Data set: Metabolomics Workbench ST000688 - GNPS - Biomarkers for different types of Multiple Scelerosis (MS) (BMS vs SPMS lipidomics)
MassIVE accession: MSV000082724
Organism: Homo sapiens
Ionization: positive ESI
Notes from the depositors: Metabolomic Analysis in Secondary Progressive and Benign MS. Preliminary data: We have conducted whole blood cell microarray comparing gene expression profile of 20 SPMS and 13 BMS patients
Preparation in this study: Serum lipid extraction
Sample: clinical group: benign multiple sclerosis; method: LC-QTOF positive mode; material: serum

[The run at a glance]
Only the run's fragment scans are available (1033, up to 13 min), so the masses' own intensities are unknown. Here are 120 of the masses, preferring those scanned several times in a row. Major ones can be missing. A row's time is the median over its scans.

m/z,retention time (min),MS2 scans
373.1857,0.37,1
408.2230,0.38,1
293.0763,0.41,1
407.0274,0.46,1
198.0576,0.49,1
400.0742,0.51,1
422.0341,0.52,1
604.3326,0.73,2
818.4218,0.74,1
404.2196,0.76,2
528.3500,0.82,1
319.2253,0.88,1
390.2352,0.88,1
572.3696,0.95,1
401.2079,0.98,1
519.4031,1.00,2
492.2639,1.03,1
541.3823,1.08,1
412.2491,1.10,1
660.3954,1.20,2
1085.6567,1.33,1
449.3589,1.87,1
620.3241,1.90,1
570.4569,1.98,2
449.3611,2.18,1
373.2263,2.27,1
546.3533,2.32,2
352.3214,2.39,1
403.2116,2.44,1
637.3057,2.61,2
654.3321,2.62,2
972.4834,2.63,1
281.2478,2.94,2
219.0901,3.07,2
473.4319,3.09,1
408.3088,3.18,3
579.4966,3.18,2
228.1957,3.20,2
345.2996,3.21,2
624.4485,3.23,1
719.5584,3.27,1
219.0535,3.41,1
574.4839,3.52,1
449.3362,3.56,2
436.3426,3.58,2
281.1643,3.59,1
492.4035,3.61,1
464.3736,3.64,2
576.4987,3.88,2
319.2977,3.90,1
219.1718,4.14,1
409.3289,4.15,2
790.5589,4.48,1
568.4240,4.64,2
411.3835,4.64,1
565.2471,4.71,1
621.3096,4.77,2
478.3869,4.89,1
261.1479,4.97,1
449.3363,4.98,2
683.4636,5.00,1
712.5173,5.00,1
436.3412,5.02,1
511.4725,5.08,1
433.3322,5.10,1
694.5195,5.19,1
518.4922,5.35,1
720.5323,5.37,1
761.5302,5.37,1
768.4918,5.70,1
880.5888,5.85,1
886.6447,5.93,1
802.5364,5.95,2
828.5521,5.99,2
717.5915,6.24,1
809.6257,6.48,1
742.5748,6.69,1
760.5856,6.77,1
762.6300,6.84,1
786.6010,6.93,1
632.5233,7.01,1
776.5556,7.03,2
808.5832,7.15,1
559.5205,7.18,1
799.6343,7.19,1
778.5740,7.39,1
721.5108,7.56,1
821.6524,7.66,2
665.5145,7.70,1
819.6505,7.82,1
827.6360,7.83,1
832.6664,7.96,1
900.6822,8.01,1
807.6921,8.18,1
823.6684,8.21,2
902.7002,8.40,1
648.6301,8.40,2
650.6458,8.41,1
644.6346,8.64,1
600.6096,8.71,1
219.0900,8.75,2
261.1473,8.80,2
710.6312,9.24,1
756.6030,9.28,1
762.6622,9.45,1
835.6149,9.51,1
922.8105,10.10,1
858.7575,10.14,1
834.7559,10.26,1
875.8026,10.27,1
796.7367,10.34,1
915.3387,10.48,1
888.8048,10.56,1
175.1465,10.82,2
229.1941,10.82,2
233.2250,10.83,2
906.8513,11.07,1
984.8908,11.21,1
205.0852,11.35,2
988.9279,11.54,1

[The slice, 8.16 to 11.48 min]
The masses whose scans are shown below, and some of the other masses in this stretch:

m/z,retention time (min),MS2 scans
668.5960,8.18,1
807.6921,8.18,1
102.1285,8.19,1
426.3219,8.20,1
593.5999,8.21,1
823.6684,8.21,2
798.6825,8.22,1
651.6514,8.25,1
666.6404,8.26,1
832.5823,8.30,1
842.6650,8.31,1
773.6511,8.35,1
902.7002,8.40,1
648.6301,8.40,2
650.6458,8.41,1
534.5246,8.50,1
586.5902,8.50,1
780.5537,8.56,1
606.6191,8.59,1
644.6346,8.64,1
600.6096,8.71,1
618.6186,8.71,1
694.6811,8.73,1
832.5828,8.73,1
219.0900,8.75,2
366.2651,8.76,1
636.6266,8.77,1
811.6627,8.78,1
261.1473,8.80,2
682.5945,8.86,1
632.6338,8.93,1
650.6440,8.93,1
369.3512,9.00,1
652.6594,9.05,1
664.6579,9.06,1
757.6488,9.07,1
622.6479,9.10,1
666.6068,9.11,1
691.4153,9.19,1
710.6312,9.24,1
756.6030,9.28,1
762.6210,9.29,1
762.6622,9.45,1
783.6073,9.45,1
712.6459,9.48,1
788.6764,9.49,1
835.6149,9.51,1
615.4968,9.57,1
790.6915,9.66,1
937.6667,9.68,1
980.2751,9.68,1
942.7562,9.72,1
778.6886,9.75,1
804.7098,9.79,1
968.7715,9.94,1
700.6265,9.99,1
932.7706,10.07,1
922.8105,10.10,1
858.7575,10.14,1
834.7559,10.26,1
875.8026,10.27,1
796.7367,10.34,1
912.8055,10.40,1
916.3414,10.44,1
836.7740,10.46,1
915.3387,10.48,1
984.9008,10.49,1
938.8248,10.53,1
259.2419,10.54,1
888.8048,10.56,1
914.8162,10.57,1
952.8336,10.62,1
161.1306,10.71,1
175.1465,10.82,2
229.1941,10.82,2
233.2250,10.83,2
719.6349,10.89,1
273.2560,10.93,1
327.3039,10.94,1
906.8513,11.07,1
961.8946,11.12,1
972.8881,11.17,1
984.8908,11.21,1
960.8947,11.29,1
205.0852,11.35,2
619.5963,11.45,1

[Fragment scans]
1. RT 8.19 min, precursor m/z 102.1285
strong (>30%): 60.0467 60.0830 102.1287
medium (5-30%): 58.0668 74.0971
Ion formula probably C6H16N+.

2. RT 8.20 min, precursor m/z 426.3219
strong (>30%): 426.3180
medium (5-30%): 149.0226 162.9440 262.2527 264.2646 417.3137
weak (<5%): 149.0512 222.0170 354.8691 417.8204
No annotation.

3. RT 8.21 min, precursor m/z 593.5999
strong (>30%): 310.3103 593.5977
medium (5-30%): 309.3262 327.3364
[M+H]+ of C38H76N2O2; probably CCCCCCCCCCCCCCCCCC(=O)NCCNC(=O)CCCCCCCCCCCCCCCCC or a near isomer.
Peak assignments: 593.5977 = precursor; 327.3364 = C20H43N2O+; 310.3103 = C20H40NO+; 309.3262 = C20H41N2+

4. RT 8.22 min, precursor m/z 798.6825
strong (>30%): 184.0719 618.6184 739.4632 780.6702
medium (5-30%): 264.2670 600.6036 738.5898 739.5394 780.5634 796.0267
Mass differences fit H2O to 780.6702, C6H12O6 to 618.6184.

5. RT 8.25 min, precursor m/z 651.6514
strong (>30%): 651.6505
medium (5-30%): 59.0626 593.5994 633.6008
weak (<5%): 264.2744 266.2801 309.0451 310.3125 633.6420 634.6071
Reads as inorganic or metal-containing ion.

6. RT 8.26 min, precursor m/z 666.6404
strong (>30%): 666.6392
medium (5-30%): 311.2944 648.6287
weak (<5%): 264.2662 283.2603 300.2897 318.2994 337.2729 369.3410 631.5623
A weak lead: Cer 42:1;O3, C42H83NO4, [M+H]+.
Peak assignments: 666.6392 = precursor; 648.6287 = C42H82NO3+ (H2O lost); 337.2729 = C21H37O3+; 318.2994 = C18H40NO3+; 311.2944 = C20H39O2+; 300.2897 = C18H38NO2+; 283.2603 = C18H35O2+; 264.2662 = C18H34N+

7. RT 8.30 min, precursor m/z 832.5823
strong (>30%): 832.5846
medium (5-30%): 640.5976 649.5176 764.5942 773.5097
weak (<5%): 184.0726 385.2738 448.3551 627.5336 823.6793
Likely formula C46H84NO8P ([M+Na]+, ion C46H84NNaO8P+). Class: Glycerophospholipids. A better scan would help confirm this.
Peak assignments: 832.5846 = precursor; 773.5097 = C43H75NaO8P+ (C3H9N lost); 385.2738 = C25H37O3+

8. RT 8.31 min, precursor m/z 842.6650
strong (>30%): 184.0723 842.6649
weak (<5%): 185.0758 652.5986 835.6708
Likely formula C48H92NO8P ([M+H]+, ion C48H93NO8P+). Class: Glycerophospholipids.
Peak assignments: 842.6649 = precursor; 184.0723 = C5H15NO4P+

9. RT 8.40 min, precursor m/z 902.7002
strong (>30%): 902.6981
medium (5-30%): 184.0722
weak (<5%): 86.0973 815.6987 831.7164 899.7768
Ion formula probably C54H97NO7P+. Class: Glycerophospholipids.
Peak assignments: 902.6981 = precursor; 815.6987 = C52H96O4P+ (C2HNO3 lost); 184.0722 = C5H15NO4P+; 86.0973 = C5H12N+

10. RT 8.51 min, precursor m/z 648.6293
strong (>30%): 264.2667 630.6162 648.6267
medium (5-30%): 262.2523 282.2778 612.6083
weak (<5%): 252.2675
[M+H]+ of Cer 42:2;O2, C42H81NO3 (rule-based lipid annotation).
Peak assignments: 648.6267 = precursor; 630.6162 = C42H80NO2+ (H2O lost); 612.6083 = C42H78NO+ (2 H2O lost); 282.2778 = C18H36NO+; 264.2667 = C18H34N+; 262.2523 = C18H32N+; 252.2675 = C17H34N+

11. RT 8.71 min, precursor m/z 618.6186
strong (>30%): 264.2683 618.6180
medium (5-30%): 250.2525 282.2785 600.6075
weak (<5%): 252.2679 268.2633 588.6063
Composition C41H80NO2+; not identified further. Class: Sphingolipids.
Peak assignments: 618.6180 = precursor; 600.6075 = C41H78NO+ (H2O lost); 588.6063 = C40H78NO+ (CH2O lost); 282.2785 = C18H36NO+; 268.2633 = C17H34NO+; 264.2683 = C18H34N+; 252.2679 = C17H34N+; 250.2525 = C17H32N+

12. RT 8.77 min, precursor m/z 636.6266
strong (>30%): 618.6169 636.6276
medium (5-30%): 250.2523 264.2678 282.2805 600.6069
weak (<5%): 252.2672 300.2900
A weak lead: Cer 41:1;O2, C41H81NO3, [M+H]+.
Peak assignments: 636.6276 = precursor; 618.6169 = C41H80NO2+ (H2O lost); 600.6069 = C41H78NO+ (2 H2O lost); 300.2900 = C18H38NO2+; 282.2805 = C18H36NO+; 264.2678 = C18H34N+; 252.2672 = C17H34N+; 250.2523 = C17H32N+

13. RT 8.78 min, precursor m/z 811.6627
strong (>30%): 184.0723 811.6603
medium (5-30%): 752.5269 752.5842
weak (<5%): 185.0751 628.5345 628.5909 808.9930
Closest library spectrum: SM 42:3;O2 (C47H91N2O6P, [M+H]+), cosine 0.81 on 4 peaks; too weak to name it. Mass differences fit C3H9N to 752.5842.

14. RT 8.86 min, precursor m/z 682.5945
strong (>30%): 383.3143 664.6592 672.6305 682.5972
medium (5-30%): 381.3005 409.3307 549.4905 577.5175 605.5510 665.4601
Lipid: TG 38:1 (C41H76O6, [M+NH4]+).
Peak assignments: 682.5972 = precursor; 605.5510 = C39H73O4+ (C2H7NO2 lost); 577.5175 = C37H69O4+; 409.3307 = C25H45O4+; 383.3143 = C23H43O4+; 381.3005 = C23H41O4+

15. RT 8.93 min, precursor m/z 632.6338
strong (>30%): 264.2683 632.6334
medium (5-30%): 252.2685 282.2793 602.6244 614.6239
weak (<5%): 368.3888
Composition C42H82NO2+; not identified further. Class: Sphingolipids.
Peak assignments: 632.6334 = precursor; 614.6239 = C42H80NO+ (H2O lost); 602.6244 = C41H80NO+ (CH2O lost); 368.3888 = C24H50NO+; 282.2793 = C18H36NO+; 264.2683 = C18H34N+; 252.2685 = C17H34N+

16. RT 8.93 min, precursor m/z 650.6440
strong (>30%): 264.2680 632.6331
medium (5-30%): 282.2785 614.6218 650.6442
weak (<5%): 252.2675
The fragments point to ceramide: Cer 18:1;O2/24:0, C42H83NO3, [M+H]+.
Peak assignments: 650.6442 = precursor; 632.6331 = C42H82NO2+ (H2O lost); 614.6218 = C42H80NO+ (2 H2O lost); 282.2785 = C18H36NO+; 264.2680 = C18H34N+; 252.2675 = C17H34N+

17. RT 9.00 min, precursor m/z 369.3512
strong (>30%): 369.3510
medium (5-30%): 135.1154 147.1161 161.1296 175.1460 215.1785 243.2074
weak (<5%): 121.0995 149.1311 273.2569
Composition C27H45+; not identified further. Class: Steroids and steroid derivatives.
Peak assignments: 369.3510 = precursor; 273.2569 = C20H33+ (C7H12 lost); 215.1785 = C16H23+; 149.1311 = C11H17+; 147.1161 = C11H15+; 135.1154 = C10H15+
Chance of each structure: Cholesterol, CC(C)CCCC(C)C1CCC2C3CC=C4CC(O)CCC4(C)C3CCC12C as [M+H-H2O]+: 0.26; CC(C)CCCC(C)C1CCC2C3CC=C4CCCC(O)C4(C)C3CCC12C as [M+H-H2O]+: 0.10; CCCCCCC(C)C1CCC2C3CC=C4CC(O)CCC4(C)C3CCC12C as [M+H-H2O]+: 0.09; 5,6beta-Epoxy-5beta-cholestane, CC(C)CCCC(C)C1CCC2C3CC4OC45CCCCC5(C)C3CCC12C as [M+H-H2O]+: 0.08; 5-beta-cholestan-3-beta,6-beta-diol, CC(C)CCCC(C)C1CCC2C3CC(O)C4CC(O)CCC4(C)C3CCC12C as [M+H-2H2O]+: 0.07; none of these: 0.40

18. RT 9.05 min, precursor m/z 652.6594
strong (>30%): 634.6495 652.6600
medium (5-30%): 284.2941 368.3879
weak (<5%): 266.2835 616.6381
Cer 42:0;O2, C42H85NO3, [M+H]+ (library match).
Peak assignments: 652.6600 = precursor; 634.6495 = C42H84NO2+ (H2O lost); 616.6381 = C42H82NO+ (2 H2O lost); 368.3879 = C24H50NO+; 284.2941 = C18H38NO+; 266.2835 = C18H36N+

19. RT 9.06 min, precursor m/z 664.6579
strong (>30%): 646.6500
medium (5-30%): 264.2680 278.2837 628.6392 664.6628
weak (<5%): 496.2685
Likely formula C43H85NO3 ([M+H]+, ion C43H86NO3+). Class: Sphingolipids.
Peak assignments: 664.6628 = precursor; 646.6500 = C43H84NO2+ (H2O lost); 628.6392 = C43H82NO+ (2 H2O lost); 278.2837 = C19H36N+; 264.2680 = C18H34N+

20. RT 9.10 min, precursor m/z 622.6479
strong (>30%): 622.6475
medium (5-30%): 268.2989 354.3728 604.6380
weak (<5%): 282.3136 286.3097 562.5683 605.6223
Likely formula C41H83NO2 ([M+H]+, ion C41H84NO2+). Class: Fatty Acyls.
Peak assignments: 622.6475 = precursor; 605.6223 = C41H81O2+ (NH3 lost); 604.6380 = C41H82NO+ (H2O lost); 354.3728 = C23H48NO+; 286.3097 = C18H40NO+; 282.3136 = C19H40N+; 268.2989 = C18H38N+
Chance of each structure for C41H83NO2 [M+H]+: CCCCCCCCCCCCCCCCCCCCCCC(=O)NC(C)C(O)CCCCCCCCCCCCCCC (in silico): 0.19; none of these: 0.81

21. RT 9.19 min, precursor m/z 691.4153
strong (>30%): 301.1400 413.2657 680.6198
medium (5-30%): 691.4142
Ion formula probably C40H60NaO8+.
Peak assignments: 691.4142 = precursor; 301.1400 = C16H22NaO4+

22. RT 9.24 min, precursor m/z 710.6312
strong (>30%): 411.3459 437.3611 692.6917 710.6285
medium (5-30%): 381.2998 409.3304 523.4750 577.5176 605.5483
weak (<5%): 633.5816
triacylglycerol; TG 40:1; C43H80O6; [M+NH4]+.
Peak assignments: 710.6285 = precursor; 633.5816 = C41H77O4+ (C2H7NO2 lost); 605.5483 = C39H73O4+; 577.5176 = C37H69O4+; 437.3611 = C27H49O4+; 411.3459 = C25H47O4+; 409.3304 = C25H45O4+; 381.2998 = C23H41O4+

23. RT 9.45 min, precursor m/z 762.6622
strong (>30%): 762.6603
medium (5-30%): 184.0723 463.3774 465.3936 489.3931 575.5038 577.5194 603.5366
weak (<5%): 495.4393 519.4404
triacylglycerol; TG 44:3; C47H84O6; [M+NH4]+.
Peak assignments: 762.6603 = precursor; 603.5366 = C39H71O4+; 577.5194 = C37H69O4+; 575.5038 = C37H67O4+; 519.4404 = C33H59O4+; 495.4393 = C31H59O4+; 489.3931 = C31H53O4+; 465.3936 = C29H53O4+; 463.3774 = C29H51O4+

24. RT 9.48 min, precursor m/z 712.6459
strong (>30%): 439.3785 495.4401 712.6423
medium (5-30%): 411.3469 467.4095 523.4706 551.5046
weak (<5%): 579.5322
[M+NH4]+ of TG 40:0, C43H82O6 (rule-based lipid annotation).
Peak assignments: 712.6423 = precursor; 579.5322 = C37H71O4+; 551.5046 = C35H67O4+; 523.4706 = C33H63O4+; 495.4401 = C31H59O4+; 467.4095 = C29H55O4+; 439.3785 = C27H51O4+; 411.3469 = C25H47O4+

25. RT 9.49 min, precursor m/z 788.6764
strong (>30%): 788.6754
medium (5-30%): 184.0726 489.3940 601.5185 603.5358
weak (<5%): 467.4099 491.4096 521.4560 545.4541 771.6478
[M+NH4]+ of TG 46:4, C49H86O6 (rule-based lipid annotation).
Peak assignments: 788.6754 = precursor; 771.6478 = C49H87O6+ (NH3 lost); 603.5358 = C39H71O4+; 601.5185 = C39H69O4+; 545.4541 = C35H61O4+; 521.4560 = C33H61O4+; 491.4096 = C31H55O4+; 489.3940 = C31H53O4+; 467.4099 = C29H55O4+

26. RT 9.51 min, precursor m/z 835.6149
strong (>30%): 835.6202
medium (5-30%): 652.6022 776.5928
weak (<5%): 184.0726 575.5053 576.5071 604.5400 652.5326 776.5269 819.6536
Ion formula probably C51H88KO6+. This ion alone may not settle the call.
Peak assignments: 835.6202 = precursor; 652.5326 = C45H73K+•; 604.5400 = C39H72O4+•; 576.5071 = C37H68O4+•; 575.5053 = C37H67O4+

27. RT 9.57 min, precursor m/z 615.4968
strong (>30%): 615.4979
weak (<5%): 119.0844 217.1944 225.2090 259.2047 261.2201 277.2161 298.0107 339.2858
Ion formula probably C39H67O5+.
Peak assignments: 615.4979 = precursor; 277.2161 = C18H29O2+; 261.2201 = C18H29O+; 259.2047 = C18H27O+; 217.1944 = C16H25+; 119.0844 = C9H11+

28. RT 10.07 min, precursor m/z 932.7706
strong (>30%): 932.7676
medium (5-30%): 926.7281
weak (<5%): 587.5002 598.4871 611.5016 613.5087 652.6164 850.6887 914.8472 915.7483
Ion formula probably C60H102NO6+.

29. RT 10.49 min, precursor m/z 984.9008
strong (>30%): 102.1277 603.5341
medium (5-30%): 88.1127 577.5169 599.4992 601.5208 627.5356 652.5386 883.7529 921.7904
Ion formula probably C63H118NO6+.
Peak assignments: 627.5356 = C41H71O4+; 603.5341 = C39H71O4+; 601.5208 = C39H69O4+; 599.4992 = C39H67O4+; 577.5169 = C37H69O4+

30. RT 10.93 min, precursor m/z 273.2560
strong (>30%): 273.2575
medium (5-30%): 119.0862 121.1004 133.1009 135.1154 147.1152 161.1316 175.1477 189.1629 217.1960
Ion formula probably C20H33+.
Peak assignments: 273.2575 = precursor; 217.1960 = C16H25+ (C4H8 lost); 189.1629 = C14H21+ (C6H12 lost); 175.1477 = C13H19+ (C7H14 lost); 161.1316 = C12H17+; 135.1154 = C10H15+; 133.1009 = C10H13+; 121.1004 = C9H13+; 119.0862 = C9H11+

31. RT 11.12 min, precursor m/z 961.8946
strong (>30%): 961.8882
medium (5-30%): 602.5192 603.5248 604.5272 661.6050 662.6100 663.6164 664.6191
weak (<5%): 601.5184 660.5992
Ion formula probably C61H118NO6+. What was isolated is the M+1 isotope of that ion.

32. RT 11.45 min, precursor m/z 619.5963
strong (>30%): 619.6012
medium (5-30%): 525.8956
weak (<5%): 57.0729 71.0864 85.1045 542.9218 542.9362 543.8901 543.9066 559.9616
Reads as inorganic or metal-containing ion.

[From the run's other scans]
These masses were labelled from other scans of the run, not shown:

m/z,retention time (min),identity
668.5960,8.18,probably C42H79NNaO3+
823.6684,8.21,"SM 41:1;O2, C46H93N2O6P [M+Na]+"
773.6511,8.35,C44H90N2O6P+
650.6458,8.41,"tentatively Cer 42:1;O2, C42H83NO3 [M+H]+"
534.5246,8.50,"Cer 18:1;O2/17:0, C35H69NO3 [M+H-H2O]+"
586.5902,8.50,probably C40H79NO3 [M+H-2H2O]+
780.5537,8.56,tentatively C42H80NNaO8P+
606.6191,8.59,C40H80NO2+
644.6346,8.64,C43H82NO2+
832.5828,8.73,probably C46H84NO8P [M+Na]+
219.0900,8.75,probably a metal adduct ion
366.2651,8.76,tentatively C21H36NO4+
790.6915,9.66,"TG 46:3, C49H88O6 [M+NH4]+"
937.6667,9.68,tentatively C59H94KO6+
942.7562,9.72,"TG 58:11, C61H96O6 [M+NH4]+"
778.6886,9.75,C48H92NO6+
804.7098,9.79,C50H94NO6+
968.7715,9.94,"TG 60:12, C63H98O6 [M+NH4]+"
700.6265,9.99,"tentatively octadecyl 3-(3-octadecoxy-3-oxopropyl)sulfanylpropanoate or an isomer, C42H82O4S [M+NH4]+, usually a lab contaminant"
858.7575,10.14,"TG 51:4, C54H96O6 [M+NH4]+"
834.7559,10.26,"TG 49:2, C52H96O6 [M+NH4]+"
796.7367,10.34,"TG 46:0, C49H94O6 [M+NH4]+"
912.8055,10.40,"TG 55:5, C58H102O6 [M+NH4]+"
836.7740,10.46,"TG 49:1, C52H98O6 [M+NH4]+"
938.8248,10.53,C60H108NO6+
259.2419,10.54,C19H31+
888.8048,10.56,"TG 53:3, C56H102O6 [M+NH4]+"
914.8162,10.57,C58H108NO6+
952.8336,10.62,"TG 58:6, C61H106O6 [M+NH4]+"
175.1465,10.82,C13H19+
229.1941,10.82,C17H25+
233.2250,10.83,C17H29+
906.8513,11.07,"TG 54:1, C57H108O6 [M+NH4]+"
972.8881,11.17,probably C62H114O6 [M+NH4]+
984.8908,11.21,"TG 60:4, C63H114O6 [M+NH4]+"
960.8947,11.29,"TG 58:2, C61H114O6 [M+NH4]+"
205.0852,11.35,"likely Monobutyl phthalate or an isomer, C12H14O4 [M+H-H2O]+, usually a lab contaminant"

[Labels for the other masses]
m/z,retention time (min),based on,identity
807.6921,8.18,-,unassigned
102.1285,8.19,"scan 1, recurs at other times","tentatively C6H16N+ (perhaps background, or a peak's tail)"
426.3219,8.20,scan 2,unassigned
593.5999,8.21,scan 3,"likely CCCCCCCCCCCCCCCCCC(=O)NCCNC(=O)CCCCCCCCCCCCCCCCC or an isomer, C38H76N2O2 [M+H]+, usually a lab contaminant"
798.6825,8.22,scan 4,unassigned
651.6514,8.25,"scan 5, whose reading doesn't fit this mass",unassigned
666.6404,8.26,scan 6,"tentatively Cer 42:1;O3, C42H83NO4 [M+H]+"
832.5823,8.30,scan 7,probably C46H84NO8P [M+Na]+
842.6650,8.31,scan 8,probably C48H92NO8P [M+H]+
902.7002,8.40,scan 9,tentatively C54H97NO7P+
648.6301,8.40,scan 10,"Cer 42:2;O2, C42H81NO3 [M+H]+"
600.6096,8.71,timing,probably [M+H-2H2O]+ of the molecule that gives 636.6266 (tentatively Cer 41:1;O2)
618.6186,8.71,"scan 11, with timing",probably [M+H-H2O]+ of the molecule that gives 636.6266 (tentatively Cer 41:1;O2)
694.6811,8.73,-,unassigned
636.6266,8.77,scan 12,"tentatively Cer 41:1;O2, C41H81NO3 [M+H]+"
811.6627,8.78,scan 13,unassigned
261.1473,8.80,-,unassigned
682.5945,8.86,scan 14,"TG 38:1, C41H76O6 [M+NH4]+"
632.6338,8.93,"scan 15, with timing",probably [M+H-H2O]+ of the molecule that gives 650.6440 (Cer 18:1;O2/24:0)
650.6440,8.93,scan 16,"Cer 18:1;O2/24:0, C42H83NO3 [M+H]+"
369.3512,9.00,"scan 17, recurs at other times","C27H45+ (perhaps background, or a peak's tail)"
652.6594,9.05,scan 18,"putatively Cer 42:0;O2, C42H85NO3 [M+H]+"
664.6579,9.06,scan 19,probably C43H85NO3 [M+H]+
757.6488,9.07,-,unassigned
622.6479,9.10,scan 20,probably C41H83NO2 [M+H]+
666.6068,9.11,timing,probably [M+2Na-H]+ of the molecule that gives 622.6479 (C41H83NO2)
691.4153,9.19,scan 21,tentatively C40H60NaO8+
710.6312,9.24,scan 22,"TG 40:1, C43H80O6 [M+NH4]+"
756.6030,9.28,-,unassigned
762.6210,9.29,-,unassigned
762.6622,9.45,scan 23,"TG 44:3, C47H84O6 [M+NH4]+"
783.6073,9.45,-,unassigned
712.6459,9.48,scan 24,"TG 40:0, C43H82O6 [M+NH4]+"
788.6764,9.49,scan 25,"TG 46:4, C49H86O6 [M+NH4]+"
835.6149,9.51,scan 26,tentatively C51H88KO6+
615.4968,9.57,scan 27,tentatively C39H67O5+
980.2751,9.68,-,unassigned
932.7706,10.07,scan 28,tentatively C60H102NO6+
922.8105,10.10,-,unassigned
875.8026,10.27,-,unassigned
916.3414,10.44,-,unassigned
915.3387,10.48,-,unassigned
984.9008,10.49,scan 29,tentatively C63H118NO6+
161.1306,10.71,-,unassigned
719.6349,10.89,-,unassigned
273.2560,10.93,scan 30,tentatively C20H33+
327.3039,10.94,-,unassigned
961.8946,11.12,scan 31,perhaps an isotope peak of C61H118NO6+
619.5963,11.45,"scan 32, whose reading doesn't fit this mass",unassigned

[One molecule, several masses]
- At 8.77 min, 3 masses probably come from one molecule, tentatively Cer 41:1;O2 (C41H81NO3): 636.6266 [M+H]+, 618.6186 [M+H-H2O]+ and 600.6096 [M+H-2H2O]+.
- At 8.93 min, 2 masses probably come from one molecule, Cer 18:1;O2/24:0 (C42H83NO3): 650.6440 [M+H]+ and 632.6338 [M+H-H2O]+.
- At 9.10 min, 2 masses probably come from one molecule, C41H83NO2: 622.6479 [M+H]+ and 666.6068 [M+2Na-H]+.